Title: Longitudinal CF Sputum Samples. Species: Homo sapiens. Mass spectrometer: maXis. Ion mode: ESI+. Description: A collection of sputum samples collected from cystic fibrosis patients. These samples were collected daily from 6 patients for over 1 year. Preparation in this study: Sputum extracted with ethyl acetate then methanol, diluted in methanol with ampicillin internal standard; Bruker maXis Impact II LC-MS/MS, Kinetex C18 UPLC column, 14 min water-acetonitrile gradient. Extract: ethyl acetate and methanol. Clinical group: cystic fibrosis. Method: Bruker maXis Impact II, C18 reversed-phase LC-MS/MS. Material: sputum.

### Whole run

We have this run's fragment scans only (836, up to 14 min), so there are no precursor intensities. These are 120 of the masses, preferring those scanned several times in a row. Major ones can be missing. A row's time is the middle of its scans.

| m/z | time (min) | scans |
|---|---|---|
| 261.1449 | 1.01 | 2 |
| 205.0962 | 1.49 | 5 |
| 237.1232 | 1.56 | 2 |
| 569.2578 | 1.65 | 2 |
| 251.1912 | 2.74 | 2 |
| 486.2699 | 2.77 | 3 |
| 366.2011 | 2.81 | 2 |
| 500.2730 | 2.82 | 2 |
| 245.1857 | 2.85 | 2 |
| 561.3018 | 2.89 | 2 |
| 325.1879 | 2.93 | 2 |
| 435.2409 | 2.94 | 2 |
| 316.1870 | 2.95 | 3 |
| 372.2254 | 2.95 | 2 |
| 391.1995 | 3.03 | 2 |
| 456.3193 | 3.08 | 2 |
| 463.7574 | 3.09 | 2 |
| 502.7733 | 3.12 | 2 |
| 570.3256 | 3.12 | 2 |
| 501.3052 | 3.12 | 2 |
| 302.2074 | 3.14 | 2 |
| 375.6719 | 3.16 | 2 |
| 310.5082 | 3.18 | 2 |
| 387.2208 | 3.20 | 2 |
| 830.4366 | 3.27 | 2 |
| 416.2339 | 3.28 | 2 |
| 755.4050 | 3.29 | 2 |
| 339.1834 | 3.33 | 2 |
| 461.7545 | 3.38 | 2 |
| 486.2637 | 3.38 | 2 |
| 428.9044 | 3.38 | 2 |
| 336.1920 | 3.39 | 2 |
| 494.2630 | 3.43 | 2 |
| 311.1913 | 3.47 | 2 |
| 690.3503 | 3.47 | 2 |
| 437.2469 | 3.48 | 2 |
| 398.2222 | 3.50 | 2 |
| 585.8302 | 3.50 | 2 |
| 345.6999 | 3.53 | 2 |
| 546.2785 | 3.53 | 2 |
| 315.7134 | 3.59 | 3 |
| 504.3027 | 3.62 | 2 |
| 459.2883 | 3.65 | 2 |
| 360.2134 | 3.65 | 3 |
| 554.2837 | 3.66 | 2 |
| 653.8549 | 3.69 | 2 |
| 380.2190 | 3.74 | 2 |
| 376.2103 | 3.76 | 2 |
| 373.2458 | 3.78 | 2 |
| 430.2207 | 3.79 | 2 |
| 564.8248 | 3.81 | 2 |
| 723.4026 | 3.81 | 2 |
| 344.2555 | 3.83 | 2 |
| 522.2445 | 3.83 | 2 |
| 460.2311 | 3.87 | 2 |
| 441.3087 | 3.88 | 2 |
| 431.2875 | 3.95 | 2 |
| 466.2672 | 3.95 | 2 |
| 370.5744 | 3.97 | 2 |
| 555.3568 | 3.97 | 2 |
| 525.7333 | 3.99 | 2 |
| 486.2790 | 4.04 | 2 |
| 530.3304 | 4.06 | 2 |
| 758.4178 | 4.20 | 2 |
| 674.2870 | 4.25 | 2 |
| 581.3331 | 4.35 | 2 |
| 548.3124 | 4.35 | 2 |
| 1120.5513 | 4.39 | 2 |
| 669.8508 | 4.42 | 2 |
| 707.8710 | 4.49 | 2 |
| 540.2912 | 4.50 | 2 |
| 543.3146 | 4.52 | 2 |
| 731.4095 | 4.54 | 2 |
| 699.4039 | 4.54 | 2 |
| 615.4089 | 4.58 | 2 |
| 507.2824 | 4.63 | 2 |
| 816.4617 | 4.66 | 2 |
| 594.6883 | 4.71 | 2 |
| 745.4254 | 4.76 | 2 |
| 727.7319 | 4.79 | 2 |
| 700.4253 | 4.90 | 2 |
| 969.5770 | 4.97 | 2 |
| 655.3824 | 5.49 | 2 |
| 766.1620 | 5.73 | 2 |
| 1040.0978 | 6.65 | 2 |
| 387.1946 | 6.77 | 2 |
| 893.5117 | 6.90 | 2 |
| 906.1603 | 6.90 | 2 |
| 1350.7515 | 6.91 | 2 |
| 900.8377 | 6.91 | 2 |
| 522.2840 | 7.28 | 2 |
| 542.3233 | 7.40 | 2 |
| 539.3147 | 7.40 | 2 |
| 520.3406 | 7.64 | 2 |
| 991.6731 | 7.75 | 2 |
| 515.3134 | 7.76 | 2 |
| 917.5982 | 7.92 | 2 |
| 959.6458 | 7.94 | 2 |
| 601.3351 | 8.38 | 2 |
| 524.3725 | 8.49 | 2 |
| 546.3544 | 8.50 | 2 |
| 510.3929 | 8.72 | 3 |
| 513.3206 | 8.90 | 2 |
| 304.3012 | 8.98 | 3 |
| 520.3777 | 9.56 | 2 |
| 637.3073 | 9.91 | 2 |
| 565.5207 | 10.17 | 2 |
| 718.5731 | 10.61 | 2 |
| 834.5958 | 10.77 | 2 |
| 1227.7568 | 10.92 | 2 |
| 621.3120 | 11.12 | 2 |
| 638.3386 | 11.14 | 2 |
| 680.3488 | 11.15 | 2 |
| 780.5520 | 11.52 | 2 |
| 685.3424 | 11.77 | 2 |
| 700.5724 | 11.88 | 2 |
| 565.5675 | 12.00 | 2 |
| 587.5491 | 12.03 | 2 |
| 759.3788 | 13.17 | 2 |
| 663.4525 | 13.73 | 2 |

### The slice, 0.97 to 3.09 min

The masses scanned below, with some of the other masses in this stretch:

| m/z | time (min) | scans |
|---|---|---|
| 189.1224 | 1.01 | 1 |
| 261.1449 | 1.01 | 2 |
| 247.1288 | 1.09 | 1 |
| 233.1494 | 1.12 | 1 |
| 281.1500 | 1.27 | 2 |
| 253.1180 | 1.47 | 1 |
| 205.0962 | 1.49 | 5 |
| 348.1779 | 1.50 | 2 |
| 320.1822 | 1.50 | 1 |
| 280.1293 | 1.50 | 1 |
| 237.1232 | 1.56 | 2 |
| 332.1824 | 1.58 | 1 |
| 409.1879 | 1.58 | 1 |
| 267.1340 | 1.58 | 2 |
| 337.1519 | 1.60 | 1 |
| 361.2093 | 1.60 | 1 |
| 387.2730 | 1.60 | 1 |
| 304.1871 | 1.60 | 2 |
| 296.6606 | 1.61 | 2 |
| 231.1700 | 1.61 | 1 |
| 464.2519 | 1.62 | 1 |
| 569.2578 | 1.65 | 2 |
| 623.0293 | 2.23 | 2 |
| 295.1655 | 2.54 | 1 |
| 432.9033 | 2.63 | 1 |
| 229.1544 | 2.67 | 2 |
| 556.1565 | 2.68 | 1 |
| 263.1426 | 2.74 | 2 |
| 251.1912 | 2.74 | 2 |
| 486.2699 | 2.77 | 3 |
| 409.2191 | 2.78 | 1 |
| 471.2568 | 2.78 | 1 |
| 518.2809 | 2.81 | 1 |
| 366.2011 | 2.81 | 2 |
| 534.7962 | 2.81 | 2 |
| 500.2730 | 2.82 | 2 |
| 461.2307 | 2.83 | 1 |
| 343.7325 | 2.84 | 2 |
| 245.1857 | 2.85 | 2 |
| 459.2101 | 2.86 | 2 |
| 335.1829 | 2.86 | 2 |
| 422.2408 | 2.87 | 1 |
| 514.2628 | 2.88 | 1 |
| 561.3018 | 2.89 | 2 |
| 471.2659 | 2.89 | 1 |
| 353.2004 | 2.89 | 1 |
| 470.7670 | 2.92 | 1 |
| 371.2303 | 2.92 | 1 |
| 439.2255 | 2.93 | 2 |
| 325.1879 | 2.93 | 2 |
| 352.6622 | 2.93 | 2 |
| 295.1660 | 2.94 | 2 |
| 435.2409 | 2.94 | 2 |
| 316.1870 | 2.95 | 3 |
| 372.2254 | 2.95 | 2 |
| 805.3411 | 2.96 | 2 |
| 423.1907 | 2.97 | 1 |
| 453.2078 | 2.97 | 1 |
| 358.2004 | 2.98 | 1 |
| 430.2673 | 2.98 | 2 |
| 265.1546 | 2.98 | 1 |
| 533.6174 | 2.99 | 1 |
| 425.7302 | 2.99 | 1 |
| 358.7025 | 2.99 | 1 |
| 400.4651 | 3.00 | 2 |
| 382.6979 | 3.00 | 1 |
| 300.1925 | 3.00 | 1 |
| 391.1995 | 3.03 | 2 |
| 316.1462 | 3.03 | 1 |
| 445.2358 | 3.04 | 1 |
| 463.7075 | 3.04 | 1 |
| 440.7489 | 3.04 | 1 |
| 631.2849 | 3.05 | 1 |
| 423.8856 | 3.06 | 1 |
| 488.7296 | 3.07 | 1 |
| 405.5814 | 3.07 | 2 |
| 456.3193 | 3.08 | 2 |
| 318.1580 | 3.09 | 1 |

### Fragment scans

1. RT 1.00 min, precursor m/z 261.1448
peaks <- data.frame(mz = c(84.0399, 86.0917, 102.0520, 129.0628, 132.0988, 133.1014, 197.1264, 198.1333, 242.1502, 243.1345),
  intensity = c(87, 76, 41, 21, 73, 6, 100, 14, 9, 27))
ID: Tentative composition C11H21N2O5+. This scan alone may not settle the call.

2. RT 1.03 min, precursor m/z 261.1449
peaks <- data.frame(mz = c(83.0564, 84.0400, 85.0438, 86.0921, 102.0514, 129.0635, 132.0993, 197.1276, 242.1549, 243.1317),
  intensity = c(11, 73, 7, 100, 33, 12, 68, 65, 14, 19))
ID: Tentative composition C11H21N2O5+. This scan alone may not settle the call.

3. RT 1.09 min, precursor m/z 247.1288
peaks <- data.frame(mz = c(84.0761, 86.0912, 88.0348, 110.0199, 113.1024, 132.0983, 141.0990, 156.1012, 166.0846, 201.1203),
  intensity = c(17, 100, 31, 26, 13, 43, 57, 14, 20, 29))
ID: Ion formula C10H19N2O5+; adduct and structure open. This scan alone may not settle the call.

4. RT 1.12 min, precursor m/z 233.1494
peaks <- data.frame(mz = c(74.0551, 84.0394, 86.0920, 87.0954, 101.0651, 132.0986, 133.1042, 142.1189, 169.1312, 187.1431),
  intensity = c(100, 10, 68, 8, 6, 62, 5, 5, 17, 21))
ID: Tentative composition C10H21N2O4+. This scan alone may not settle the call. Some main peaks are unassigned, so the spectrum may be mixed.

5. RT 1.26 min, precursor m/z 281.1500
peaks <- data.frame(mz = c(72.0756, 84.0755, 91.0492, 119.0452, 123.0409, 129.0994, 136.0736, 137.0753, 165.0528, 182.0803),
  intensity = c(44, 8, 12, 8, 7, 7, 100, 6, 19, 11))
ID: [M+H]+ of C14H20N2O4; probably Val-Tyr, CC(C)C(N)C(=O)NC(Cc1ccc(O)cc1)C(=O)O or a near isomer. Class: Carboxylic acids and derivatives.
Fragment ions: 91.0492 C2H7N2O2+; 119.0452 C3H7N2O3+; 123.0409 C2H7N2O4+; 165.0528 C9H9O3+; 182.0803 C9H12NO3+ (C5H9NO lost)

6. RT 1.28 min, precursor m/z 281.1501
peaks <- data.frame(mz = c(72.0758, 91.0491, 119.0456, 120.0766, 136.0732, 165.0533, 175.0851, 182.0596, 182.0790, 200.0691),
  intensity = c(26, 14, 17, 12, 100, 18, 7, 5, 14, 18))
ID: [M+H]+ of C14H20N2O4; probably Val-Tyr, CC(C)C(N)C(=O)NC(Cc1ccc(O)cc1)C(=O)O or a near isomer. Class: Carboxylic acids and derivatives.
Fragment ions: 91.0491 C2H7N2O2+; 119.0456 C3H7N2O3+; 165.0533 C9H9O3+; 175.0851 C10H11N2O+; 182.0596 C12H8NO+; 200.0691 C12H10NO2+

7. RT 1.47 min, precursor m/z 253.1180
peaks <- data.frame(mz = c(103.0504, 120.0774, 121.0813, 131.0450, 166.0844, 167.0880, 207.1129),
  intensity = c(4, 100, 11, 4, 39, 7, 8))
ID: Tentatively Ser-phe, NC(CO)C(=O)NC(Cc1ccccc1)C(=O)O or a related isomer (C12H16N2O4, [M+H]+). Class: Carboxylic acids and derivatives.
Fragment ions: 103.0504 C3H7N2O2+; 131.0450 C4H7N2O3+; 207.1129 C11H15N2O2+ (CH2O2 lost)

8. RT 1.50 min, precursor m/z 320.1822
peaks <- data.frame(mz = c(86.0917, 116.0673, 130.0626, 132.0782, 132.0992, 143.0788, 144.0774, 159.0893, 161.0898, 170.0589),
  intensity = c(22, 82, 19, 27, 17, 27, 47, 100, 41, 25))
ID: C13H26N3O6+; most likely C13H25N3O6 as [M+H]+. No structure assigned.

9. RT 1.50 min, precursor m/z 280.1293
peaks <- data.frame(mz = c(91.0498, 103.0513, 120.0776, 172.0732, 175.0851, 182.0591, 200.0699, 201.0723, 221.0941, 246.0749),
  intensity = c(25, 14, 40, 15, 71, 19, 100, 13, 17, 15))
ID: [M+H]+ of C13H17N3O4. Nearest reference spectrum asparaginyl-phenylalanine, NC(=O)CC(N)C(=O)NC(Cc1ccccc1)C(=O)O; the fit is partial, so an isomer is as likely. Class: Organic acids and derivatives > Carboxylic acids and derivatives.
Fragment ions: 91.0498 C2H7N2O2+; 175.0851 C10H11N2O+; 182.0591 C12H8NO+; 200.0699 C12H10NO2+

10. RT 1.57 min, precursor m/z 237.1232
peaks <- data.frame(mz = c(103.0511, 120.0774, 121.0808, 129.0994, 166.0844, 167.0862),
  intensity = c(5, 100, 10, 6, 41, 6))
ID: Ion formula C12H17N2O3+; adduct and structure open.
Fragment ions: 103.0511 C3H7N2O2+; 166.0844 C9H12NO2+ (C3H5NO lost)

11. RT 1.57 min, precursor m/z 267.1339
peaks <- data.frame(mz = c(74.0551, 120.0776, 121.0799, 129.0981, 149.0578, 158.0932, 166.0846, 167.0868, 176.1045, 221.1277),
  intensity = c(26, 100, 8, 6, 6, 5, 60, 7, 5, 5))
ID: [M+H]+ of C13H18N2O4; probably H-Thr-Phe-OH, CC(O)C(N)C(=O)NC(Cc1ccccc1)C(=O)O or a near isomer. Class: Carboxylic acids and derivatives.
Fragment ions: 166.0846 C9H12NO2+; 221.1277 C12H17N2O2+ (CH2O2 lost)

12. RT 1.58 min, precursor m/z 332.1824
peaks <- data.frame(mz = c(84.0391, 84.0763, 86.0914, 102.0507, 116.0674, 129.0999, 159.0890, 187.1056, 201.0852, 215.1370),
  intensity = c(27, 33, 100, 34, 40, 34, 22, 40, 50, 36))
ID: Tentative composition C14H26N3O6+.

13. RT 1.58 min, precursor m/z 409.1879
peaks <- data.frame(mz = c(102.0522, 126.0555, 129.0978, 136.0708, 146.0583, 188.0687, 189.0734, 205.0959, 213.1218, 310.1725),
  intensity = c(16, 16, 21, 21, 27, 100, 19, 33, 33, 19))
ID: C22H25N4O4+; most likely C22H24N4O4 as [M+H]+. No structure assigned.
Fragment ions: 126.0555 C6H8NO2+; 205.0959 C11H13N2O2+; 213.1218 C10H17N2O3+

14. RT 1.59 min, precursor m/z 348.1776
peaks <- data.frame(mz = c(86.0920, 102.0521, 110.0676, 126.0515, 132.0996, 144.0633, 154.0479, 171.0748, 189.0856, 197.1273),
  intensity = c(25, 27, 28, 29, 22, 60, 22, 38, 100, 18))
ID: C14H26N3O7+; most likely C14H25N3O7 as [M+H]+. No structure assigned. Class: Polypeptides. This scan alone may not settle the call.
Fragment ions: 171.0748 C7H11N2O3+; 189.0856 C7H13N2O4+; 197.1273 C10H17N2O2+

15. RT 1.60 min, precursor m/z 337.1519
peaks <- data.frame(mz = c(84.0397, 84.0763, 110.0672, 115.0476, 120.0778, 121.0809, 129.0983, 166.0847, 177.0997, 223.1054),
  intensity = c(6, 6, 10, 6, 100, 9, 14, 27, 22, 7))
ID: C15H21N4O5+; most likely C15H20N4O5 as [M+H]+. No structure assigned.
Fragment ions: 223.1054 C11H15N2O3+

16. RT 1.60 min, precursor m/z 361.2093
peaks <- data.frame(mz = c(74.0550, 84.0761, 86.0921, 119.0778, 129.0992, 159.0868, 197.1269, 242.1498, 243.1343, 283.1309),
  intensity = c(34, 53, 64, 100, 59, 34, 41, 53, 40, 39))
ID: Tentative composition C15H29N4O6+.

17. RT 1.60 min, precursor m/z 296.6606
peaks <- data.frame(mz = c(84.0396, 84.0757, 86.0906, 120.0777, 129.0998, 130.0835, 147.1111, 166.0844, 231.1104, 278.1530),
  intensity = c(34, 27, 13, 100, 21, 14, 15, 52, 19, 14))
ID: No confident formula. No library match.

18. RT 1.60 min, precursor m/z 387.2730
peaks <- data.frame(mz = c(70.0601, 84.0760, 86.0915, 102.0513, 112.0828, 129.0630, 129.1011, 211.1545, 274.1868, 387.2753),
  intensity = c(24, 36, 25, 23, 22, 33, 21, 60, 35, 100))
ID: No confident formula. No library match.

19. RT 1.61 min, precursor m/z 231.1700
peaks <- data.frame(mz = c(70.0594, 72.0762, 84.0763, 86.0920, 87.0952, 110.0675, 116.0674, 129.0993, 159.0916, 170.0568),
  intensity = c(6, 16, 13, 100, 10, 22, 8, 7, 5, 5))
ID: C11H23N2O3+; most likely C11H22N2O3 as [M+H]+. No structure assigned. Some main peaks are unassigned, so the spectrum may be mixed.

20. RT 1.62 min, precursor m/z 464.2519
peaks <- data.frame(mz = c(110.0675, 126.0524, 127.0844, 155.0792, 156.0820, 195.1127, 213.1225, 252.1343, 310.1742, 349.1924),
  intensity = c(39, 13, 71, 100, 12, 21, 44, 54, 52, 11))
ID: C22H34N5O6+; most likely C22H33N5O6 as [M+H]+. No structure assigned. Class: Polypeptides.
Fragment ions: 195.1127 C10H15N2O2+; 213.1225 C10H17N2O3+; 252.1343 C12H18N3O3+; 310.1742 C15H24N3O4+
Chance of each structure for C22H33N5O6 [M+H]+: NCC(=O)N1CCCC1C(=O)N1CCCC1C(=O)N1CCCC1C(=O)N1CCCC1C(=O)O (53%); something else (47%)

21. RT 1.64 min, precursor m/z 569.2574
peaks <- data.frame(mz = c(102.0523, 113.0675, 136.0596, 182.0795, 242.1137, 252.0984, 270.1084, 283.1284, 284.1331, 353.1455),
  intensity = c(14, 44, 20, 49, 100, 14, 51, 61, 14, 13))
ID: C24H37N6O10+; most likely C24H36N6O10 as [M+H]+. No structure assigned.
Fragment ions: 242.1137 C10H16N3O4+; 270.1084 C11H16N3O5+
Chance of each structure for C24H36N6O10 [M+H]+: CC(O)C(NC(=O)C(CCC(=O)O)NC(=O)C(N)CCCNC(N)=O)C(=O)NC(Cc1ccc(O)cc1)C(=O)O (in silico) (21%); something else (79%)

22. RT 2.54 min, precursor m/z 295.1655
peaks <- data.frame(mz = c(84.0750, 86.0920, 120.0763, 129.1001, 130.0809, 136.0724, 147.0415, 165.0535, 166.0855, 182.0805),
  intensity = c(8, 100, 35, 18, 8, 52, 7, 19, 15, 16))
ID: Tentative composition C15H23N2O4+. This scan alone may not settle the call. Some main peaks are unassigned, so the spectrum may be mixed.

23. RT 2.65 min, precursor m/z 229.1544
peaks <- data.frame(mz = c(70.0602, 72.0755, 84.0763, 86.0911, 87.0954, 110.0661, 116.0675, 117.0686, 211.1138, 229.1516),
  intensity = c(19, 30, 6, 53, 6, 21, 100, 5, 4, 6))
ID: Ion formula C11H21N2O3+; adduct and structure open. This scan alone may not settle the call. Some main peaks are unassigned, so the spectrum may be mixed.

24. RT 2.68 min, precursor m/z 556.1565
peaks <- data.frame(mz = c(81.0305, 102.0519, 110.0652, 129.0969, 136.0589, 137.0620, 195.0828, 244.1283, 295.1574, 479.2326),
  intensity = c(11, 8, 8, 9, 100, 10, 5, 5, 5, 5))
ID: C20H27N7O10P+; most likely C20H26N7O10P as [M+H]+. No structure assigned.
Chance of each structure for C20H26N7O10P [M+H]+: Cc1cn(C2CC(OP(=O)(O)OCC3OC(n4cnc5c(N)ncnc54)CC3O)C(CO)O2)c(=O)[nH]c1=O (47%); Cc1cn(C2CC(O)C(COP(=O)(O)OC3CC(n4cnc5c(N)ncnc54)OC3CO)O2)c(=O)[nH]c1=O (10%); Cc1cn(C2CC(OP(=O)(O)OC3CC(n4cnc5c(N)ncnc54)OC3CO)C(CO)O2)c(=O)[nH]c1=O (in silico) (3%); something else (40%)

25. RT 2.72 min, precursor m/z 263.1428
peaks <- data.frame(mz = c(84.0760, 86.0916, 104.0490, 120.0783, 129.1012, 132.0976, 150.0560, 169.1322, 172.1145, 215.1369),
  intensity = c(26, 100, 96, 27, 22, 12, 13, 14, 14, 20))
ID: Ion formula C11H23N2O3S+; adduct and structure open.
Fragment ions: 104.0490 C7H6N+; 169.1322 C9H17N2O+ (C2H6O2S lost); 172.1145 C9H18NS+ (C2H5NO3 lost)

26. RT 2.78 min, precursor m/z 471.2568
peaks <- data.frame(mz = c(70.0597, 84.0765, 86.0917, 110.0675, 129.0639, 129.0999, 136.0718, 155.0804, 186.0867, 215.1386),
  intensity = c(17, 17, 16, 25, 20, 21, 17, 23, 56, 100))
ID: C20H35N6O7+; most likely C20H34N6O7 as [M+H]+. No structure assigned. Class: Polypeptides. This scan alone may not settle the call.
Fragment ions: 155.0804 C7H11N2O2+; 186.0867 C7H12N3O3+

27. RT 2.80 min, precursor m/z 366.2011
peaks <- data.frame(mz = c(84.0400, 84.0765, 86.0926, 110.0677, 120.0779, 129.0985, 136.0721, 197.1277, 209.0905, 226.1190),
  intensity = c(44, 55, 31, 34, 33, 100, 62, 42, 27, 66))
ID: No confident formula. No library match.

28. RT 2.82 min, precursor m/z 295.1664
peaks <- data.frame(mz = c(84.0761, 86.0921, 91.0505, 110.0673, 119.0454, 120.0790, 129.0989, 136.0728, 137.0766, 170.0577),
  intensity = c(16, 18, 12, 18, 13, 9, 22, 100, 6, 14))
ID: Tentatively H-Tyr-Leu-OH, CC(C)CC(NC(=O)C(N)Cc1ccc(O)cc1)C(=O)O or a related isomer (C15H22N2O4, [M+H]+). Class: Carboxylic acids and derivatives.
Fragment ions: 91.0505 C2H7N2O2+; 119.0454 C3H7N2O3+
Chance of each structure for C15H22N2O4 [M+H]+: H-Tyr-Leu-OH, CC(C)CC(NC(=O)C(N)Cc1ccc(O)cc1)C(=O)O (8%); H-Tyr-Ile-OH, CCC(C)C(NC(=O)C(N)Cc1ccc(O)cc1)C(=O)O (5%); CCCCC(NC(=O)C(N)Cc1ccc(O)cc1)C(=O)O (4%); something else (83%)

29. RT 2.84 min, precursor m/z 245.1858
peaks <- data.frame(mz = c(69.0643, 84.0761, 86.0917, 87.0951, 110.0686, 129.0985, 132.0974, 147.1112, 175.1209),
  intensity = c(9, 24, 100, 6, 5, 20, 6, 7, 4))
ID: Ion formula C12H25N2O3+; adduct and structure open. This scan alone may not settle the call. Some main peaks are unassigned, so the spectrum may be mixed.

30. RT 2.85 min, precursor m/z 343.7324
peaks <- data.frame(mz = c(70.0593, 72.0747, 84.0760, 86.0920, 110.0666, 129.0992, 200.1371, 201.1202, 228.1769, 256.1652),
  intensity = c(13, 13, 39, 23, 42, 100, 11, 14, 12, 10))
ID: No confident formula. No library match.

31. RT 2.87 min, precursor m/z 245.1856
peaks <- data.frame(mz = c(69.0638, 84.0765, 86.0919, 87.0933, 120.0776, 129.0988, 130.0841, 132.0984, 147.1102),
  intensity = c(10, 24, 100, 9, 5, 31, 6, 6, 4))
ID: Ion formula C12H25N2O3+; adduct and structure open. This scan alone may not settle the call. Some main peaks are unassigned, so the spectrum may be mixed.

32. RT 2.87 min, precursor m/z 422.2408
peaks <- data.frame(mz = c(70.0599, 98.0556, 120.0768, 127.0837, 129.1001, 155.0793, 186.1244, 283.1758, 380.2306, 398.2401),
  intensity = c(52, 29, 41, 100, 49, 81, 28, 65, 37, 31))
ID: C20H32N5O5+; most likely C20H31N5O5 as [M+H]+. No structure assigned.
Fragment ions: 283.1758 C13H23N4O3+; 380.2306 C18H30N5O4+ (C2H2O lost)
Chance of each structure for C20H31N5O5 [M+H]+: CC(C)(C)OC(=O)NC(CCCN=C(N)N)C(=O)NC(Cc1ccccc1)C(=O)O (in silico) (19%); something else (81%)

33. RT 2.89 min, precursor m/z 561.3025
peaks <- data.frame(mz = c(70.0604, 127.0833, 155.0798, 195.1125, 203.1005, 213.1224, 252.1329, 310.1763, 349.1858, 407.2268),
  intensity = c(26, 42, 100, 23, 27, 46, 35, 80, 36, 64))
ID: Tentative composition C27H41N6O7+. This scan alone may not settle the call.
Fragment ions: 195.1125 C10H15N2O2+; 213.1224 C10H17N2O3+; 252.1329 C12H18N3O3+; 310.1763 C15H24N3O4+; 349.1858 C17H25N4O4+
Chance of each structure for C27H40N6O7 [M+H]+: NCC(=O)N1CCCC1C(=O)N1CCCC1C(=O)N1CCCC1C(=O)N1CCCC1C(=O)N1CCCC1C(=O)O (30%); O=C(NCC(=O)N1CCCC1C(=O)N1CCCC1C(=O)N1CCCC1C(=O)N1CCCC1C(=O)O)C1CCCN1 (in silico) (4%); something else (66%)

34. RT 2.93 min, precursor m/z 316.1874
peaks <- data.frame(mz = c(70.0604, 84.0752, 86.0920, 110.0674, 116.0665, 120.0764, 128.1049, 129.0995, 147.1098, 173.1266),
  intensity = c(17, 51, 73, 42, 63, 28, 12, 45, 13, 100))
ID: C14H26N3O5+; most likely C14H25N3O5 as [M+H]+. No structure assigned.

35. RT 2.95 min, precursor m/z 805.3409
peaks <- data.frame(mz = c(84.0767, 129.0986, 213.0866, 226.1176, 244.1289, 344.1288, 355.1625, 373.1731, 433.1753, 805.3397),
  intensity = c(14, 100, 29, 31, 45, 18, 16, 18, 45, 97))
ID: Tentative composition C32H53N8O14S+.
Fragment ions: 226.1176 C10H16N3O3+; 805.3397 C32H53N8O14S+ (precursor)

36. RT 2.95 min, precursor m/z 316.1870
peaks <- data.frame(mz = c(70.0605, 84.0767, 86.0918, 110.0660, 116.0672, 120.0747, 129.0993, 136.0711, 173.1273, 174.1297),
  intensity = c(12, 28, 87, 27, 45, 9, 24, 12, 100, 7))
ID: C14H26N3O5+; most likely C14H25N3O5 as [M+H]+. No structure assigned.

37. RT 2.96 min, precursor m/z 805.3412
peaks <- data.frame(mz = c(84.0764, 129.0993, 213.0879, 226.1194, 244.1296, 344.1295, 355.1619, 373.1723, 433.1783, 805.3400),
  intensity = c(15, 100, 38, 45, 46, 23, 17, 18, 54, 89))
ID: Tentative composition C32H53N8O14S+.

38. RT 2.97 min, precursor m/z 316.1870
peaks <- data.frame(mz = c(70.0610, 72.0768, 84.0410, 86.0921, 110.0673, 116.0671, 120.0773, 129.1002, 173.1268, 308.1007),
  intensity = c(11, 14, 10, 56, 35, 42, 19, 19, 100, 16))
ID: Tentative composition C14H26N3O5+. This scan alone may not settle the call.

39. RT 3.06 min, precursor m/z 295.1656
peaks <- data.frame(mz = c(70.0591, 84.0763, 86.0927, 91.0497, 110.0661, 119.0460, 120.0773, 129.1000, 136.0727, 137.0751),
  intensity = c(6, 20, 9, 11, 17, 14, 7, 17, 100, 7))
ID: [M+H]+ of C15H22N2O4; probably H-Tyr-Leu-OH, CC(C)CC(NC(=O)C(N)Cc1ccc(O)cc1)C(=O)O or a near isomer. Class: Carboxylic acids and derivatives. This scan alone may not settle the call.
Fragment ions: 91.0497 C2H7N2O2+; 119.0460 C3H7N2O3+
Chance of each structure for C15H22N2O4 [M+H]+: H-Tyr-Leu-OH, CC(C)CC(NC(=O)C(N)Cc1ccc(O)cc1)C(=O)O (36%); H-Tyr-Ile-OH, CCC(C)C(NC(=O)C(N)Cc1ccc(O)cc1)C(=O)O (8%); something else (56%)

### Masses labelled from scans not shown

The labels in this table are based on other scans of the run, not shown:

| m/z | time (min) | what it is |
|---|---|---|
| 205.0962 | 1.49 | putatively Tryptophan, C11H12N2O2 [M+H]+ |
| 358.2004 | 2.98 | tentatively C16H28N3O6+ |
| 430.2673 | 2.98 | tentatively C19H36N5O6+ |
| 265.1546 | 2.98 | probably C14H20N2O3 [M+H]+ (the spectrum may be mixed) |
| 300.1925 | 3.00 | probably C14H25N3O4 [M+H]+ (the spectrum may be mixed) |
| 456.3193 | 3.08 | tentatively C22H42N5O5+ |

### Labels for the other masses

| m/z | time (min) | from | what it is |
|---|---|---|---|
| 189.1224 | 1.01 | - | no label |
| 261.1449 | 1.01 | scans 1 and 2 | tentatively C11H21N2O5+ |
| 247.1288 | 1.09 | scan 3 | probably C10H19N2O5+ |
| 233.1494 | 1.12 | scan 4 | tentatively C10H21N2O4+ (the spectrum may be mixed) |
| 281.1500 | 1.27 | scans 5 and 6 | likely Val-Tyr or an isomer, C14H20N2O4 [M+H]+ |
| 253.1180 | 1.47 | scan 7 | tentatively Ser-phe or an isomer, C12H16N2O4 [M+H]+ |
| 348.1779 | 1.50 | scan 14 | probably C14H25N3O7 [M+H]+ |
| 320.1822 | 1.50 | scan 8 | probably C13H25N3O6 [M+H]+ |
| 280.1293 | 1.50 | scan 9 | tentatively asparaginyl-phenylalanine or an isomer, C13H17N3O4 [M+H]+ |
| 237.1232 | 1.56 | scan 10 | C12H17N2O3+ |
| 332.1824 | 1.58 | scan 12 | tentatively C14H26N3O6+ |
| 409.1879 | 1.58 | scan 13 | probably C22H24N4O4 [M+H]+ |
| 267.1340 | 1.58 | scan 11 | likely H-Thr-Phe-OH or an isomer, C13H18N2O4 [M+H]+ |
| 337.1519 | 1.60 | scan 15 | probably C15H20N4O5 [M+H]+ |
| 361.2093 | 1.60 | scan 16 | tentatively C15H29N4O6+ |
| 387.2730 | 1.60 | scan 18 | no label |
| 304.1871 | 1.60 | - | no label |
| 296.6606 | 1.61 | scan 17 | no label |
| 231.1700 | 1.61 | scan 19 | probably C11H22N2O3 [M+H]+ (the spectrum may be mixed) |
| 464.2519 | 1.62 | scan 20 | probably C22H33N5O6 [M+H]+ |
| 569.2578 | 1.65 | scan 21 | probably C24H36N6O10 [M+H]+ |
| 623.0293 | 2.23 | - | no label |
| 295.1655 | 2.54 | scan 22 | tentatively C15H23N2O4+ (the spectrum may be mixed) |
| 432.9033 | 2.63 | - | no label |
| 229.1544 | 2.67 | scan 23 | probably C11H21N2O3+ (the spectrum may be mixed) |
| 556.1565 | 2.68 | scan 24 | probably C20H26N7O10P [M+H]+ |
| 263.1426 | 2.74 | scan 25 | C11H23N2O3S+ |
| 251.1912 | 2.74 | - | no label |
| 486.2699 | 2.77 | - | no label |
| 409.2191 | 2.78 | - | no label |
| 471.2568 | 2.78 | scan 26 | probably C20H34N6O7 [M+H]+ |
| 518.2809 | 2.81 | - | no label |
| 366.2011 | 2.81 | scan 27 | no label |
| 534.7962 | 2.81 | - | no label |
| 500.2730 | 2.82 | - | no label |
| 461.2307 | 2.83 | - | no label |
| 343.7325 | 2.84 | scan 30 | no label |
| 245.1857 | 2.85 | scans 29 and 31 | probably C12H25N2O3+ (the spectrum may be mixed) |
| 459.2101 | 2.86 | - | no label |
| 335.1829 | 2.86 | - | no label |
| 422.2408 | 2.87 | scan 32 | probably C20H31N5O5 [M+H]+ |
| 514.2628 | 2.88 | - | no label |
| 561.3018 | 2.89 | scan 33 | tentatively C27H41N6O7+ |
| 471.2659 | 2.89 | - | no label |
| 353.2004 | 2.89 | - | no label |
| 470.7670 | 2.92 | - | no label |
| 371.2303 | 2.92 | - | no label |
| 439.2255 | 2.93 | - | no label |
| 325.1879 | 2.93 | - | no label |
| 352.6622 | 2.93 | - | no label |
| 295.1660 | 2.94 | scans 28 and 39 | likely H-Tyr-Leu-OH or an isomer, C15H22N2O4 [M+H]+ |
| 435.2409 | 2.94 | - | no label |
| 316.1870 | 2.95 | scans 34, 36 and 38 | probably C14H25N3O5 [M+H]+ |
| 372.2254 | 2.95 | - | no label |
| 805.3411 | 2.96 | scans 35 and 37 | tentatively C32H53N8O14S+ |
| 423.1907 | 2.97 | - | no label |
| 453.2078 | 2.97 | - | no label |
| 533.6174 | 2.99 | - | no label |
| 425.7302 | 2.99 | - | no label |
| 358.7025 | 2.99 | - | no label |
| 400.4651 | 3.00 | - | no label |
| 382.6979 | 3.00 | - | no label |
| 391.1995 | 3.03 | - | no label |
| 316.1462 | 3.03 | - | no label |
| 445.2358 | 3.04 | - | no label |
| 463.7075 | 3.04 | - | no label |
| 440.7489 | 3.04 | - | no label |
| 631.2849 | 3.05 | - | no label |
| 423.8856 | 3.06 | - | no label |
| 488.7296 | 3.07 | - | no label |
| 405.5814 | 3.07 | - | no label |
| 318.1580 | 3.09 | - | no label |